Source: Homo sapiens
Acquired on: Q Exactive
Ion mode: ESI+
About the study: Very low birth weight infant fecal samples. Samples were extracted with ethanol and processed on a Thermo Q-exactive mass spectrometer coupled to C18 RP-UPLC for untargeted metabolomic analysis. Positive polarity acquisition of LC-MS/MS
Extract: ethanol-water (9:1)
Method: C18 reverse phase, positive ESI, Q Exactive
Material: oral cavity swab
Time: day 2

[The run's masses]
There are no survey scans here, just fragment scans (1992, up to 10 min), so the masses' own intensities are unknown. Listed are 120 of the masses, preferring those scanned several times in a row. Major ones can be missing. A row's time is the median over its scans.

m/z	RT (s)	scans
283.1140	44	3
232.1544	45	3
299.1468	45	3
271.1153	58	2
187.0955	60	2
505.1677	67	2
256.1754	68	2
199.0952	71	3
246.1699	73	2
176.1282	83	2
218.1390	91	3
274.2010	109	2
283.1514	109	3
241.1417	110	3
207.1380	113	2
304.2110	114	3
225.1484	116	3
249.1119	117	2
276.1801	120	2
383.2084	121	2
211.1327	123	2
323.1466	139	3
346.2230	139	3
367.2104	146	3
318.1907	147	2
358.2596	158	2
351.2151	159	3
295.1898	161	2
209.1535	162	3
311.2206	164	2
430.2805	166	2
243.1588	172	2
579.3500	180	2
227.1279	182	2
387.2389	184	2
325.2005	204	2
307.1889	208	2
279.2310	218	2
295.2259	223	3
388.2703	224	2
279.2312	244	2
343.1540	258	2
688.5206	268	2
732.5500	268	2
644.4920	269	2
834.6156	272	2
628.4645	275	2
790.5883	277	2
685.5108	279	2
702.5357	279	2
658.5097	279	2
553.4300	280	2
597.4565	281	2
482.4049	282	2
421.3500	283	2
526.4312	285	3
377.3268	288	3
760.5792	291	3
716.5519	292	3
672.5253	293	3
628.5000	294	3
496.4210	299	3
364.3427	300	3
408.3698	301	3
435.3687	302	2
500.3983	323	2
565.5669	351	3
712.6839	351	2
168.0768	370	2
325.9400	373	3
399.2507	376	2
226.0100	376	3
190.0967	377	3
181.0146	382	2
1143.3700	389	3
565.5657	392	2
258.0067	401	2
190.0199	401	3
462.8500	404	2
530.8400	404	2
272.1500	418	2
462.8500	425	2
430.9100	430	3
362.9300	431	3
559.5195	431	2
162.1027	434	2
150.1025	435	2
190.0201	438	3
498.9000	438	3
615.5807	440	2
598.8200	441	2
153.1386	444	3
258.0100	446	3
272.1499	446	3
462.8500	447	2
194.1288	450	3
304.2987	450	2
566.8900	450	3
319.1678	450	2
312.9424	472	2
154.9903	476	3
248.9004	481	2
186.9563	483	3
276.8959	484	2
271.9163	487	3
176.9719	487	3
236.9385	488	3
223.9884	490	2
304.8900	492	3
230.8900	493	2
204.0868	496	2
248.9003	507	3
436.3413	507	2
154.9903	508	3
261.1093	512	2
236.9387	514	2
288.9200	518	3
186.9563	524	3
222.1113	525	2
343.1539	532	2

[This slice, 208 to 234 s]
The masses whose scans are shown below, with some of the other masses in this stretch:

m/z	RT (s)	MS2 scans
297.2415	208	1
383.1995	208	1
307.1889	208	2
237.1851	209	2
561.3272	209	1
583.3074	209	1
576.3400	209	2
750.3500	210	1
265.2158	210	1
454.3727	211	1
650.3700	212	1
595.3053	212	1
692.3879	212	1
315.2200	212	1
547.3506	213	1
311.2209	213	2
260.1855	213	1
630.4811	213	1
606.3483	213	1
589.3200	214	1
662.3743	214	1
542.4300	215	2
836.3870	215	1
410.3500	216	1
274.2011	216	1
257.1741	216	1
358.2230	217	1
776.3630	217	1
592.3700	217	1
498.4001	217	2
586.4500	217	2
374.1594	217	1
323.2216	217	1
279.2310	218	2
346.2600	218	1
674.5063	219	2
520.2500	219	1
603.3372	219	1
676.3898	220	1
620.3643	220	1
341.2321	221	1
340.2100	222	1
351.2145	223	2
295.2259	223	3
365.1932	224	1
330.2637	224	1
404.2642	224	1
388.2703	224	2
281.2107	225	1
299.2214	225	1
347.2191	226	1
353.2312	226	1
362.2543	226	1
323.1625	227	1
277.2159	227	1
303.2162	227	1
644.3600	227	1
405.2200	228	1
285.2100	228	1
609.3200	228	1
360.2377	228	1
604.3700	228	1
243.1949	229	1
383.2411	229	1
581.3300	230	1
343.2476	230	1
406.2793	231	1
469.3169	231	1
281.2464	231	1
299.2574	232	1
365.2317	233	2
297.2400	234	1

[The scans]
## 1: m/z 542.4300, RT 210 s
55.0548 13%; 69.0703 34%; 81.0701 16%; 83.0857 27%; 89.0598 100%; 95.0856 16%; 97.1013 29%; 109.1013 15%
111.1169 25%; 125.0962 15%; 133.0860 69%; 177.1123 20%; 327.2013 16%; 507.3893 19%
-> C27H60NO9+; most likely C27H56O9 as [M+NH4]+. No structure assigned. (p = 0.95).
Ranked candidates for C27H56O9 [M+NH4]+: CCCCCCCCCCCC(O)COCCOCCOCCOCCOCCOCCOCCO (in silico), p=0.09; CCCCCCCCCCCCOCOCCOCCOCCOCCOCCOCCOCCO, p=0.05; other, p=0.86
Assigned peaks: 507.3893 C27H55O8+ (H2O + NH3 lost); 327.2013 C14H31O8+; 177.1123 C8H17O4+; 133.0860 C6H13O3+; 125.0962 C8H13O+; 111.1169 C8H15+; 109.1013 C8H13+; 97.1013 C7H13+; 95.0856 C7H11+; 89.0598 C4H9O2+; 83.0857 C6H11+; 81.0701 C6H9+; 69.0703 C5H9+; 55.0548 C4H7+

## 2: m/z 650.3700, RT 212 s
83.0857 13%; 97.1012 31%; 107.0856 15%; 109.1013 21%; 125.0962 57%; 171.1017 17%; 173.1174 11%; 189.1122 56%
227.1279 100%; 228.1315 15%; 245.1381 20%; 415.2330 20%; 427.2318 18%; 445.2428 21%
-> Ion formula probably C31H56NO13+.
Assigned peaks: 445.2428 C22H37O9+; 427.2318 C22H35O8+; 415.2330 C21H35O8+; 245.1381 C12H21O5+; 227.1279 C12H19O4+; 189.1122 C9H17O4+; 173.1174 C9H17O3+; 171.1017 C9H15O3+; 125.0962 C8H13O+; 109.1013 C8H13+; 107.0856 C8H11+; 97.1012 C7H13+; 83.0857 C6H11+

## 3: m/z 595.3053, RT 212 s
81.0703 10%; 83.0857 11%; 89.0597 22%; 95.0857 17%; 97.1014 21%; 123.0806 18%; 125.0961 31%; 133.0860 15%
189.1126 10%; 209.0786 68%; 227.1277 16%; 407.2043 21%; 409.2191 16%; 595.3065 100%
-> Ranked ion formulas (unconfirmed): C29H48NaO11+ 0.08. Fragments with one fitting formula: 97.1014 C7H13+, 95.0857 C7H11+, 89.0597 C4H9O2+, 83.0857 C6H11+, 81.0703 C6H9+. Possible markers: 89.0597 (polyethylene glycol unit).

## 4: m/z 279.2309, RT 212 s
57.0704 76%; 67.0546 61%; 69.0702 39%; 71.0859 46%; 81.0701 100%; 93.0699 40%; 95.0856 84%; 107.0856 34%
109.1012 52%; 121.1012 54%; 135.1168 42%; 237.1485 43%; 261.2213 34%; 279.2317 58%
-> The ion is C18H31O2+. (p = 1.00).
Assigned peaks: 279.2317 precursor; 261.2213 C18H29O+ (H2O lost); 135.1168 C10H15+; 121.1012 C9H13+; 109.1012 C8H13+; 107.0856 C8H11+; 95.0856 C7H11+; 93.0699 C7H9+; 81.0701 C6H9+; 71.0859 C5H11+; 69.0702 C5H9+; 67.0546 C5H7+; 57.0704 C4H9+

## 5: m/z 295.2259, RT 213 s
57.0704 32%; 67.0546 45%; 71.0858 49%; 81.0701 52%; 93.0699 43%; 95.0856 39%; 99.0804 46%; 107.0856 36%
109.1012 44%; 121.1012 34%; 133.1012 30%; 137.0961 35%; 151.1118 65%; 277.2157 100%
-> The ion is C18H31O3+. (p = 0.99). Class: Fatty Acyls.
Assigned peaks: 277.2157 C18H29O2+ (H2O lost); 151.1118 C10H15O+; 137.0961 C9H13O+; 133.1012 C10H13+; 121.1012 C9H13+; 109.1012 C8H13+; 107.0856 C8H11+; 99.0804 C6H11O+; 95.0856 C7H11+; 93.0699 C7H9+; 81.0701 C6H9+; 71.0858 C5H11+; 67.0546 C5H7+; 57.0704 C4H9+

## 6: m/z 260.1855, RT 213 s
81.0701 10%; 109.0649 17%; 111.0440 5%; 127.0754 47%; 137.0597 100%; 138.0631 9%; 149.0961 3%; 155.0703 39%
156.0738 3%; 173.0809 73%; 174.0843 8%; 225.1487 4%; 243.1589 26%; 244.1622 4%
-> C13H26NO4+; most likely C13H22O4 as [M+NH4]+. No structure assigned. (p = 0.99).
Assigned peaks: 243.1589 C13H23O4+ (NH3 lost); 225.1487 C13H21O3+ (H2O + NH3 lost); 173.0809 C8H13O4+ (C5H13N lost); 137.0597 C8H9O2+; 127.0754 C7H11O2+; 111.0440 C6H7O2+; 109.0649 C7H9O+; 81.0701 C6H9+

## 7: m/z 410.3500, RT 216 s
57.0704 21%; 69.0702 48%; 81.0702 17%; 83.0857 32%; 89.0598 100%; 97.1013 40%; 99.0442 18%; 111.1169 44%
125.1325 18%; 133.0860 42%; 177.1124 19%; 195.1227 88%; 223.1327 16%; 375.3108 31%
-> C21H48NO6+; most likely C21H44O6 as [M+NH4]+. No structure assigned. (p = 0.93).
Assigned peaks: 375.3108 C21H43O5+ (H2O + NH3 lost); 195.1227 C8H19O5+; 125.1325 C9H17+; 111.1169 C8H15+; 99.0442 C5H7O2+; 97.1013 C7H13+; 83.0857 C6H11+; 81.0702 C6H9+; 69.0702 C5H9+; 57.0704 C4H9+

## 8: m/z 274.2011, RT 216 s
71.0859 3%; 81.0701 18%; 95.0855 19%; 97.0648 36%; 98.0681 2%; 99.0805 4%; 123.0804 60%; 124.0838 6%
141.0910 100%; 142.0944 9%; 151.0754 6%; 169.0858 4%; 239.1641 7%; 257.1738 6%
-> C14H28NO4+; most likely C14H24O4 as [M+NH4]+. No structure assigned. (p = 0.99).
Assigned peaks: 257.1738 C14H25O4+ (NH3 lost); 239.1641 C14H23O3+ (H2O + NH3 lost); 141.0910 C8H13O2+; 123.0804 C8H11O+; 99.0805 C6H11O+; 97.0648 C6H9O+; 95.0855 C7H11+; 81.0701 C6H9+

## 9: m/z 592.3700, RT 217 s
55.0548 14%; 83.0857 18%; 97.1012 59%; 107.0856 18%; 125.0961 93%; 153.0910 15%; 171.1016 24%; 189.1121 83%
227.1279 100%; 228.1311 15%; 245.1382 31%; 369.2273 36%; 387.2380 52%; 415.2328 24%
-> C29H54NO11+; most likely C29H50O11 as [M+NH4]+. No structure assigned. (p = 1.00).
Assigned peaks: 415.2328 C21H35O8+; 387.2380 C20H35O7+; 369.2273 C20H33O6+; 245.1382 C12H21O5+; 227.1279 C12H19O4+; 189.1121 C9H17O4+; 171.1016 C9H15O3+; 153.0910 C9H13O2+; 125.0961 C8H13O+; 107.0856 C8H11+; 97.1012 C7H13+; 83.0857 C6H11+; 55.0548 C4H7+

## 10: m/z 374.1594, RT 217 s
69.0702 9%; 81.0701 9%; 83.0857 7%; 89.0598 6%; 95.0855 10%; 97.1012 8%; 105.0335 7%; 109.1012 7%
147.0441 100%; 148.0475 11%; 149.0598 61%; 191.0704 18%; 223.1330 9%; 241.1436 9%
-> C20H24NO6+; most likely C20H20O6 as [M+NH4]+. No structure assigned. (p = 0.97).
Assigned peaks: 223.1330 C13H19O3+; 191.0704 C11H11O3+; 149.0598 C9H9O2+; 147.0441 C9H7O2+; 109.1012 C8H13+; 105.0335 C7H5O+; 97.1012 C7H13+; 95.0855 C7H11+; 89.0598 C4H9O2+; 83.0857 C6H11+; 81.0701 C6H9+; 69.0702 C5H9+

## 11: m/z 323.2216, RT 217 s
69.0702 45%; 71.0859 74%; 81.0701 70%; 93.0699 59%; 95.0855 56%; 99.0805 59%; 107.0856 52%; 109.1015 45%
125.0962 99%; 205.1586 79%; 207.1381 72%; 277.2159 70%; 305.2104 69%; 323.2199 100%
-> The ion is C19H31O4+. (p = 1.00).
Assigned peaks: 323.2199 precursor; 305.2104 C19H29O3+ (H2O lost); 277.2159 C18H29O2+ (CH2O2 lost); 207.1381 C13H19O2+; 205.1586 C14H21O+; 125.0962 C8H13O+; 109.1015 C8H13+; 107.0856 C8H11+; 99.0805 C6H11O+; 95.0855 C7H11+; 93.0699 C7H9+; 81.0701 C6H9+; 71.0859 C5H11+; 69.0702 C5H9+

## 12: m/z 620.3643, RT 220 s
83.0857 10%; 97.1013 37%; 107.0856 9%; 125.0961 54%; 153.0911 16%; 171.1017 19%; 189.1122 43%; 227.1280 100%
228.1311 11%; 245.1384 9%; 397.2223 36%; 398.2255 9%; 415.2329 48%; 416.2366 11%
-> Ion formula probably C30H54NO12+.
Assigned peaks: 415.2329 C21H35O8+; 397.2223 C21H33O7+; 245.1384 C12H21O5+; 227.1280 C12H19O4+; 189.1122 C9H17O4+; 171.1017 C9H15O3+; 153.0911 C9H13O2+; 125.0961 C8H13O+; 107.0856 C8H11+; 97.1013 C7H13+; 83.0857 C6H11+

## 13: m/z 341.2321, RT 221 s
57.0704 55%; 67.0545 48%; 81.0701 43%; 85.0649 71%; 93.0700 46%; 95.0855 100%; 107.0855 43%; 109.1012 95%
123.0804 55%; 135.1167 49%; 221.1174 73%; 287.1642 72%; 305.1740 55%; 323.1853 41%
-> The ion is C19H33O5+. (p = 0.99).
Assigned peaks: 135.1167 C10H15+; 123.0804 C8H11O+; 109.1012 C8H13+; 107.0855 C8H11+; 95.0855 C7H11+; 93.0700 C7H9+; 85.0649 C5H9O+; 81.0701 C6H9+; 67.0545 C5H7+; 57.0704 C4H9+

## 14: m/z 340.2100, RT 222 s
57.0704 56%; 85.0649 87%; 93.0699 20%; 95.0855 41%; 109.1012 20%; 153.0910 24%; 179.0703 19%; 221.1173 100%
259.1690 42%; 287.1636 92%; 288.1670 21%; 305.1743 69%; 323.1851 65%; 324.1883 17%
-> C18H30NO5+; most likely C18H26O5 as [M+NH4]+. No structure assigned. (p = 0.98).
Assigned peaks: 323.1851 C18H27O5+ (NH3 lost); 305.1743 C18H25O4+ (H2O + NH3 lost); 287.1636 C18H23O3+ (2 H2O + NH3 lost); 259.1690 C17H23O2+; 221.1173 C13H17O3+; 179.0703 C10H11O3+; 153.0910 C9H13O2+; 109.1012 C8H13+; 95.0855 C7H11+; 93.0699 C7H9+; 85.0649 C5H9O+; 57.0704 C4H9+

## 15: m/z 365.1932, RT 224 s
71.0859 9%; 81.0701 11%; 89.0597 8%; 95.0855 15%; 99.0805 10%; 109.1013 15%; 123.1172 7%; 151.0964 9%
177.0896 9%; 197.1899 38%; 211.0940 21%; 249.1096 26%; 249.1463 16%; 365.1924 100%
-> C18H30NaO6+; most likely C18H30O6 as [M+Na]+. No structure assigned. (p = 0.98).
Assigned peaks: 365.1924 precursor; 249.1463 C13H22NaO3+; 249.1096 C12H18NaO4+; 211.0940 C9H16NaO4+; 197.1899 C13H25O+; 177.0896 C9H14NaO2+; 151.0964 C6H15O4+; 123.1172 C9H15+; 109.1013 C8H13+; 99.0805 C6H11O+; 95.0855 C7H11+; 89.0597 C4H9O2+; 81.0701 C6H9+; 71.0859 C5H11+

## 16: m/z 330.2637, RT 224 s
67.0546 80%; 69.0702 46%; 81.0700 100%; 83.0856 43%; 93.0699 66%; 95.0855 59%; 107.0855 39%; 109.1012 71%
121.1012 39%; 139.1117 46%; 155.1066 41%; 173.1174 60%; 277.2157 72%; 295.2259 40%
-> C18H36NO4+; most likely C18H32O4 as [M+NH4]+. No structure assigned. (p = 0.99).
Assigned peaks: 295.2259 C18H31O3+ (H2O + NH3 lost); 277.2157 C18H29O2+ (2 H2O + NH3 lost); 173.1174 C9H17O3+; 155.1066 C9H15O2+; 139.1117 C9H15O+; 121.1012 C9H13+; 109.1012 C8H13+; 107.0855 C8H11+; 95.0855 C7H11+; 93.0699 C7H9+; 83.0856 C6H11+; 81.0700 C6H9+; 69.0702 C5H9+; 67.0546 C5H7+

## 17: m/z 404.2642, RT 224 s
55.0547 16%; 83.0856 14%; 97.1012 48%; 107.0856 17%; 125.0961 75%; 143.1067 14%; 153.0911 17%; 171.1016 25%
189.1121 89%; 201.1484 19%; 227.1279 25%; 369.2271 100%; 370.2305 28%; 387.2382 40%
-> C20H38NO7+; most likely C20H34O7 as [M+NH4]+. No structure assigned. (p = 0.96).
Assigned peaks: 387.2382 C20H35O7+ (NH3 lost); 369.2271 C20H33O6+ (H2O + NH3 lost); 227.1279 C12H19O4+; 201.1484 C11H21O3+; 189.1121 C9H17O4+; 171.1016 C9H15O3+; 153.0911 C9H13O2+; 143.1067 C8H15O2+; 125.0961 C8H13O+; 107.0856 C8H11+; 97.1012 C7H13+; 83.0856 C6H11+; 55.0547 C4H7+

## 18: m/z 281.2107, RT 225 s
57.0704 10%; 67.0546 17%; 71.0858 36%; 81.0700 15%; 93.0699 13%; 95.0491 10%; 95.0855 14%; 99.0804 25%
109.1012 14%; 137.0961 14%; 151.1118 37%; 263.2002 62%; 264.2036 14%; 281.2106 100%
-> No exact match. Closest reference: FA 18:2;O ([M+H]+ 297.2424), shifted by -16.0313 (-CH4). Formula C17H28O3, [M+H]+. The link is tentative.
Assigned peaks: 281.2106 precursor; 263.2002 C17H27O2+ (H2O lost); 151.1118 C10H15O+; 137.0961 C9H13O+; 109.1012 C8H13+; 99.0804 C6H11O+; 95.0855 C7H11+; 95.0491 C6H7O+; 93.0699 C7H9+; 81.0700 C6H9+; 71.0858 C5H11+; 67.0546 C5H7+; 57.0704 C4H9+

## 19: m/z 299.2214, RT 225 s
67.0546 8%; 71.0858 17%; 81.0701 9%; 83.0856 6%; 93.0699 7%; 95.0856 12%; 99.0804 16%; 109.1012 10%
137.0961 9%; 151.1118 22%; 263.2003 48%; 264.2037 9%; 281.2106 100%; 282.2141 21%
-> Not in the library, but it fragments like FA 18:2;O offset by +1.9793 = +O -CH2. That gives C17H30O4 ([M+H]+). The formula is firmer than the structure.
Assigned peaks: 281.2106 C17H29O3+ (H2O lost); 263.2003 C17H27O2+ (2 H2O lost); 151.1118 C10H15O+; 137.0961 C9H13O+; 109.1012 C8H13+; 99.0804 C6H11O+; 95.0856 C7H11+; 93.0699 C7H9+; 83.0856 C6H11+; 81.0701 C6H9+; 71.0858 C5H11+; 67.0546 C5H7+

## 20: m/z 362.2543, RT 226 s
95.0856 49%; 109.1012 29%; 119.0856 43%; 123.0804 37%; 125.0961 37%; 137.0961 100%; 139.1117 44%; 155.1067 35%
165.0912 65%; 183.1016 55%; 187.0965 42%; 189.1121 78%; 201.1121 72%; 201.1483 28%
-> C18H36NO6+; most likely C18H32O6 as [M+NH4]+. No structure assigned. (p = 0.99).
Assigned peaks: 201.1483 C11H21O3+; 201.1121 C10H17O4+; 189.1121 C9H17O4+; 187.0965 C9H15O4+; 183.1016 C10H15O3+; 165.0912 C10H13O2+; 155.1067 C9H15O2+; 139.1117 C9H15O+; 137.0961 C9H13O+; 125.0961 C8H13O+; 123.0804 C8H11O+; 119.0856 C9H11+; 109.1012 C8H13+; 95.0856 C7H11+

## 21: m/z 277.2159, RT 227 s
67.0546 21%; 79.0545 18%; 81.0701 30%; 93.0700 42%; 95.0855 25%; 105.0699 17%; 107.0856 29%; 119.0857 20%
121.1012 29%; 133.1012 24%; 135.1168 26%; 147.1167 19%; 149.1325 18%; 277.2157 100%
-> Comes out with scan 16, and the two masses fit one molecule, C18H32O4, as [M+NH4]+ there and [M+H-2H2O]+ here. So this ion is probably C18H29O2+.
Assigned peaks: 277.2157 precursor; 149.1325 C11H17+; 147.1167 C11H15+; 135.1168 C10H15+; 133.1012 C10H13+; 121.1012 C9H13+; 119.0857 C9H11+; 107.0856 C8H11+; 105.0699 C8H9+; 95.0855 C7H11+; 93.0700 C7H9+; 81.0701 C6H9+; 79.0545 C6H7+; 67.0546 C5H7+

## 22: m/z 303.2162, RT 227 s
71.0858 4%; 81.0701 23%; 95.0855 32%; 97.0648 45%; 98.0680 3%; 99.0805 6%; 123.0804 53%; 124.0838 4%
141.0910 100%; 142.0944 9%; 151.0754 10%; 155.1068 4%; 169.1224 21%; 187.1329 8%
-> C16H31O5+; most likely C16H30O5 as [M+H]+. No structure assigned. (p = 0.98).
Assigned peaks: 187.1329 C10H19O3+; 169.1224 C10H17O2+; 151.0754 C9H11O2+; 141.0910 C8H13O2+; 123.0804 C8H11O+; 99.0805 C6H11O+; 97.0648 C6H9O+; 95.0855 C7H11+; 81.0701 C6H9+

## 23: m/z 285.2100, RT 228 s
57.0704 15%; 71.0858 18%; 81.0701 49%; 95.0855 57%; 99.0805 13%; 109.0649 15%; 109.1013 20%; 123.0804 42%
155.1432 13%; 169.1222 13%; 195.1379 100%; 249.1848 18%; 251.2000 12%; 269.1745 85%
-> Fragments with one fitting formula: 109.1013 C8H13+, 95.0855 C7H11+, 81.0701 C6H9+, 71.0858 C5H11+, 57.0704 C4H9+.

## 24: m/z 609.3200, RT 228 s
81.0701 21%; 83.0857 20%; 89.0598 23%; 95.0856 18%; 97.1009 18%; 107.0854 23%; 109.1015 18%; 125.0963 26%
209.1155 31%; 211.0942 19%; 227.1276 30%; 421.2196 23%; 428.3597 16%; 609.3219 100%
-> C30H50NaO11+; most likely C30H50O11 as [M+Na]+. No structure assigned. Another ion of the same compound would help confirm this. (p = 0.90).
Assigned peaks: 609.3219 precursor; 227.1276 C12H19O4+; 211.0942 C9H16NaO4+; 209.1155 C10H18NaO3+; 125.0963 C8H13O+; 109.1015 C8H13+; 107.0854 C8H11+; 97.1009 C7H13+; 95.0856 C7H11+; 89.0598 C4H9O2+; 83.0857 C6H11+; 81.0701 C6H9+

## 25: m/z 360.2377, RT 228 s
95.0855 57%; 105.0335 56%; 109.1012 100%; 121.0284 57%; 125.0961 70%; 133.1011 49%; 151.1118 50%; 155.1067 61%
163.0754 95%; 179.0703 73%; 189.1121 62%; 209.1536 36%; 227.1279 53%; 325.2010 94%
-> Appears at about the same time as scan 15, and the two masses fit one molecule, C18H30O6, as [M+Na]+ there and [M+NH4]+ here. That would make the ion C18H34NO6+.
Assigned peaks: 325.2010 C18H29O5+ (H2O + NH3 lost); 227.1279 C12H19O4+; 209.1536 C13H21O2+; 189.1121 C9H17O4+; 179.0703 C10H11O3+; 163.0754 C10H11O2+; 155.1067 C9H15O2+; 151.1118 C10H15O+; 133.1011 C10H13+; 125.0961 C8H13O+; 121.0284 C7H5O2+; 109.1012 C8H13+; 105.0335 C7H5O+; 95.0855 C7H11+

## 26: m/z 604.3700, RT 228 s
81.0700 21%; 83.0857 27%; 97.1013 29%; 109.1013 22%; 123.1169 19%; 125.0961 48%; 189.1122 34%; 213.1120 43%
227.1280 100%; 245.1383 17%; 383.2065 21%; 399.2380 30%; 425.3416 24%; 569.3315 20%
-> C30H54NO11+; most likely C30H50O11 as [M+NH4]+. No structure assigned. (p = 0.99).
Assigned peaks: 569.3315 C30H49O10+ (H2O + NH3 lost); 425.3416 C29H45O2+; 399.2380 C21H35O7+; 383.2065 C20H31O7+; 245.1383 C12H21O5+; 227.1280 C12H19O4+; 213.1120 C11H17O4+; 189.1122 C9H17O4+; 125.0961 C8H13O+; 123.1169 C9H15+; 109.1013 C8H13+; 97.1013 C7H13+; 83.0857 C6H11+; 81.0700 C6H9+

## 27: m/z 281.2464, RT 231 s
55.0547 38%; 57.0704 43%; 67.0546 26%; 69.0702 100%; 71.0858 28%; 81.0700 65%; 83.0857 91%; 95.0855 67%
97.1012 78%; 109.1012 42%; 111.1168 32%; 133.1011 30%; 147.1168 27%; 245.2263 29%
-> The ion is C18H33O2+. (p = 1.00).
Assigned peaks: 245.2263 C18H29+ (2 H2O lost); 147.1168 C11H15+; 133.1011 C10H13+; 111.1168 C8H15+; 109.1012 C8H13+; 97.1012 C7H13+; 95.0855 C7H11+; 83.0857 C6H11+; 81.0700 C6H9+; 71.0858 C5H11+; 69.0702 C5H9+; 67.0546 C5H7+; 57.0704 C4H9+; 55.0547 C4H7+

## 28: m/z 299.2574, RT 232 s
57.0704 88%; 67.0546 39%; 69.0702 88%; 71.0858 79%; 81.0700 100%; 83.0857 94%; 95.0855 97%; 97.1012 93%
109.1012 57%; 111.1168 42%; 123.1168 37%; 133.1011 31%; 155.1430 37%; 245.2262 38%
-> The ion is C18H35O3+. (p = 1.00). Class: Fatty Acyls.
Assigned peaks: 245.2262 C18H29+ (3 H2O lost); 155.1430 C10H19O+; 133.1011 C10H13+; 123.1168 C9H15+; 111.1168 C8H15+; 109.1012 C8H13+; 97.1012 C7H13+; 95.0855 C7H11+; 83.0857 C6H11+; 81.0700 C6H9+; 71.0858 C5H11+; 69.0702 C5H9+; 67.0546 C5H7+; 57.0704 C4H9+

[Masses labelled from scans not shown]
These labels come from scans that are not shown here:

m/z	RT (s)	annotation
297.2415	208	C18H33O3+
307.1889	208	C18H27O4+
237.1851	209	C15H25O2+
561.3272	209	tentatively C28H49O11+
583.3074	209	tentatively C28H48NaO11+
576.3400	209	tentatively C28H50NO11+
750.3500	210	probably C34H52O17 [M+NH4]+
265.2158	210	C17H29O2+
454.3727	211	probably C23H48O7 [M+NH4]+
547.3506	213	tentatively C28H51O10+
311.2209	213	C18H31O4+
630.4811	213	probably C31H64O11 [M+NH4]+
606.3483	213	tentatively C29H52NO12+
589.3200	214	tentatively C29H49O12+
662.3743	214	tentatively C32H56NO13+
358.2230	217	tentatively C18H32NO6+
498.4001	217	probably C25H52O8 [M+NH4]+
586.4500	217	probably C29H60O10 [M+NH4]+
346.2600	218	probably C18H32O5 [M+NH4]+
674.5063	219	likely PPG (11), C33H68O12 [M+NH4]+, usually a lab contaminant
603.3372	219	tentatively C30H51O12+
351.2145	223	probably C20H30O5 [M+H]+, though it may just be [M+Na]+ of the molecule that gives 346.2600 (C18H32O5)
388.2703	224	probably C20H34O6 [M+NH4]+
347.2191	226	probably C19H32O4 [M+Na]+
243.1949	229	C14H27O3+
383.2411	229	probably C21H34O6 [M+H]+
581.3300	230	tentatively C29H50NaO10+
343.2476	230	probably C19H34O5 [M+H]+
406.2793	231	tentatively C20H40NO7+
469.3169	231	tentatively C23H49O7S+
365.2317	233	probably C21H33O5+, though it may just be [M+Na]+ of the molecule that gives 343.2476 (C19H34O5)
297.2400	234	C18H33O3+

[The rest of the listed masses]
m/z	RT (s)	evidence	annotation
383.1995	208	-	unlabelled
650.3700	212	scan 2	tentatively C31H56NO13+
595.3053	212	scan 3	unlabelled
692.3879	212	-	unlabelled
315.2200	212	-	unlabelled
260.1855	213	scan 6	probably C13H22O4 [M+NH4]+
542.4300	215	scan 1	probably C27H56O9 [M+NH4]+
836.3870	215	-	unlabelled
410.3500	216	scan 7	probably C21H44O6 [M+NH4]+
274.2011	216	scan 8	probably C14H24O4 [M+NH4]+
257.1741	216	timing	probably [M+H]+ of the molecule that gives 274.2011 (C14H24O4)
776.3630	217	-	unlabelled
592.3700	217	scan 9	probably C29H50O11 [M+NH4]+
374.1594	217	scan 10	probably C20H20O6 [M+NH4]+
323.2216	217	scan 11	C19H31O4+
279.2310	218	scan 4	C18H31O2+
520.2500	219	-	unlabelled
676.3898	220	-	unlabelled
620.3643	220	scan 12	tentatively C30H54NO12+
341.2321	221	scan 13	C19H33O5+
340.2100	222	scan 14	probably C18H26O5 [M+NH4]+
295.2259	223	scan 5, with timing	probably [M+H-H2O]+ of the molecule that gives 330.2637 (C18H32O4)
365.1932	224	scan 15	probably C18H30O6 [M+Na]+
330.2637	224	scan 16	probably C18H32O4 [M+NH4]+
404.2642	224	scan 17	probably C20H34O7 [M+NH4]+
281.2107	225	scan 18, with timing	probably [M+H-H2O]+ of the molecule that gives 299.2214 (C17H30O4)
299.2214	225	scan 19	probably C17H30O4 [M+H]+
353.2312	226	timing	probably [M+H-H2O]+ of the molecule that gives 388.2703 (C20H34O6)
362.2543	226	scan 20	probably C18H32O6 [M+NH4]+
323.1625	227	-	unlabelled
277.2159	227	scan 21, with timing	probably [M+H-2H2O]+ of the molecule that gives 330.2637 (C18H32O4)
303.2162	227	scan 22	probably C16H30O5 [M+H]+
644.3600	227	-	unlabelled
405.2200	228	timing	probably [M+Na]+ of the molecule that gives 383.2411 (C21H34O6)
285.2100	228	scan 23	unlabelled
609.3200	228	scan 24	probably C30H50O11 [M+Na]+
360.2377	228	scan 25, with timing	probably [M+NH4]+ of the molecule that gives 365.1932 (C18H30O6)
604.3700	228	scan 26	probably C30H50O11 [M+NH4]+
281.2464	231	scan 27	C18H33O2+
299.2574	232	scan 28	C18H35O3+

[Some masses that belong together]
- At 216 s, 2 masses probably come from one molecule, C14H24O4: 274.2011 [M+NH4]+ and 257.1741 [M+H]+.
- At 224 s, 2 masses probably come from one molecule, C18H30O6: 365.1932 [M+Na]+ and 360.2377 [M+NH4]+.
- At 224 s, 3 masses probably come from one molecule, C18H32O4: 330.2637 [M+NH4]+, 295.2259 [M+H-H2O]+ and 277.2159 [M+H-2H2O]+.
- At 224 s, 2 masses probably come from one molecule, C20H34O6: 388.2703 [M+NH4]+ and 353.2312 [M+H-H2O]+.
- At 225 s, 2 masses probably come from one molecule, C17H30O4: 299.2214 [M+H]+ and 281.2107 [M+H-H2O]+.
- At 229 s, 2 masses probably come from one molecule, C21H34O6: 383.2411 [M+H]+ and 405.2200 [M+Na]+.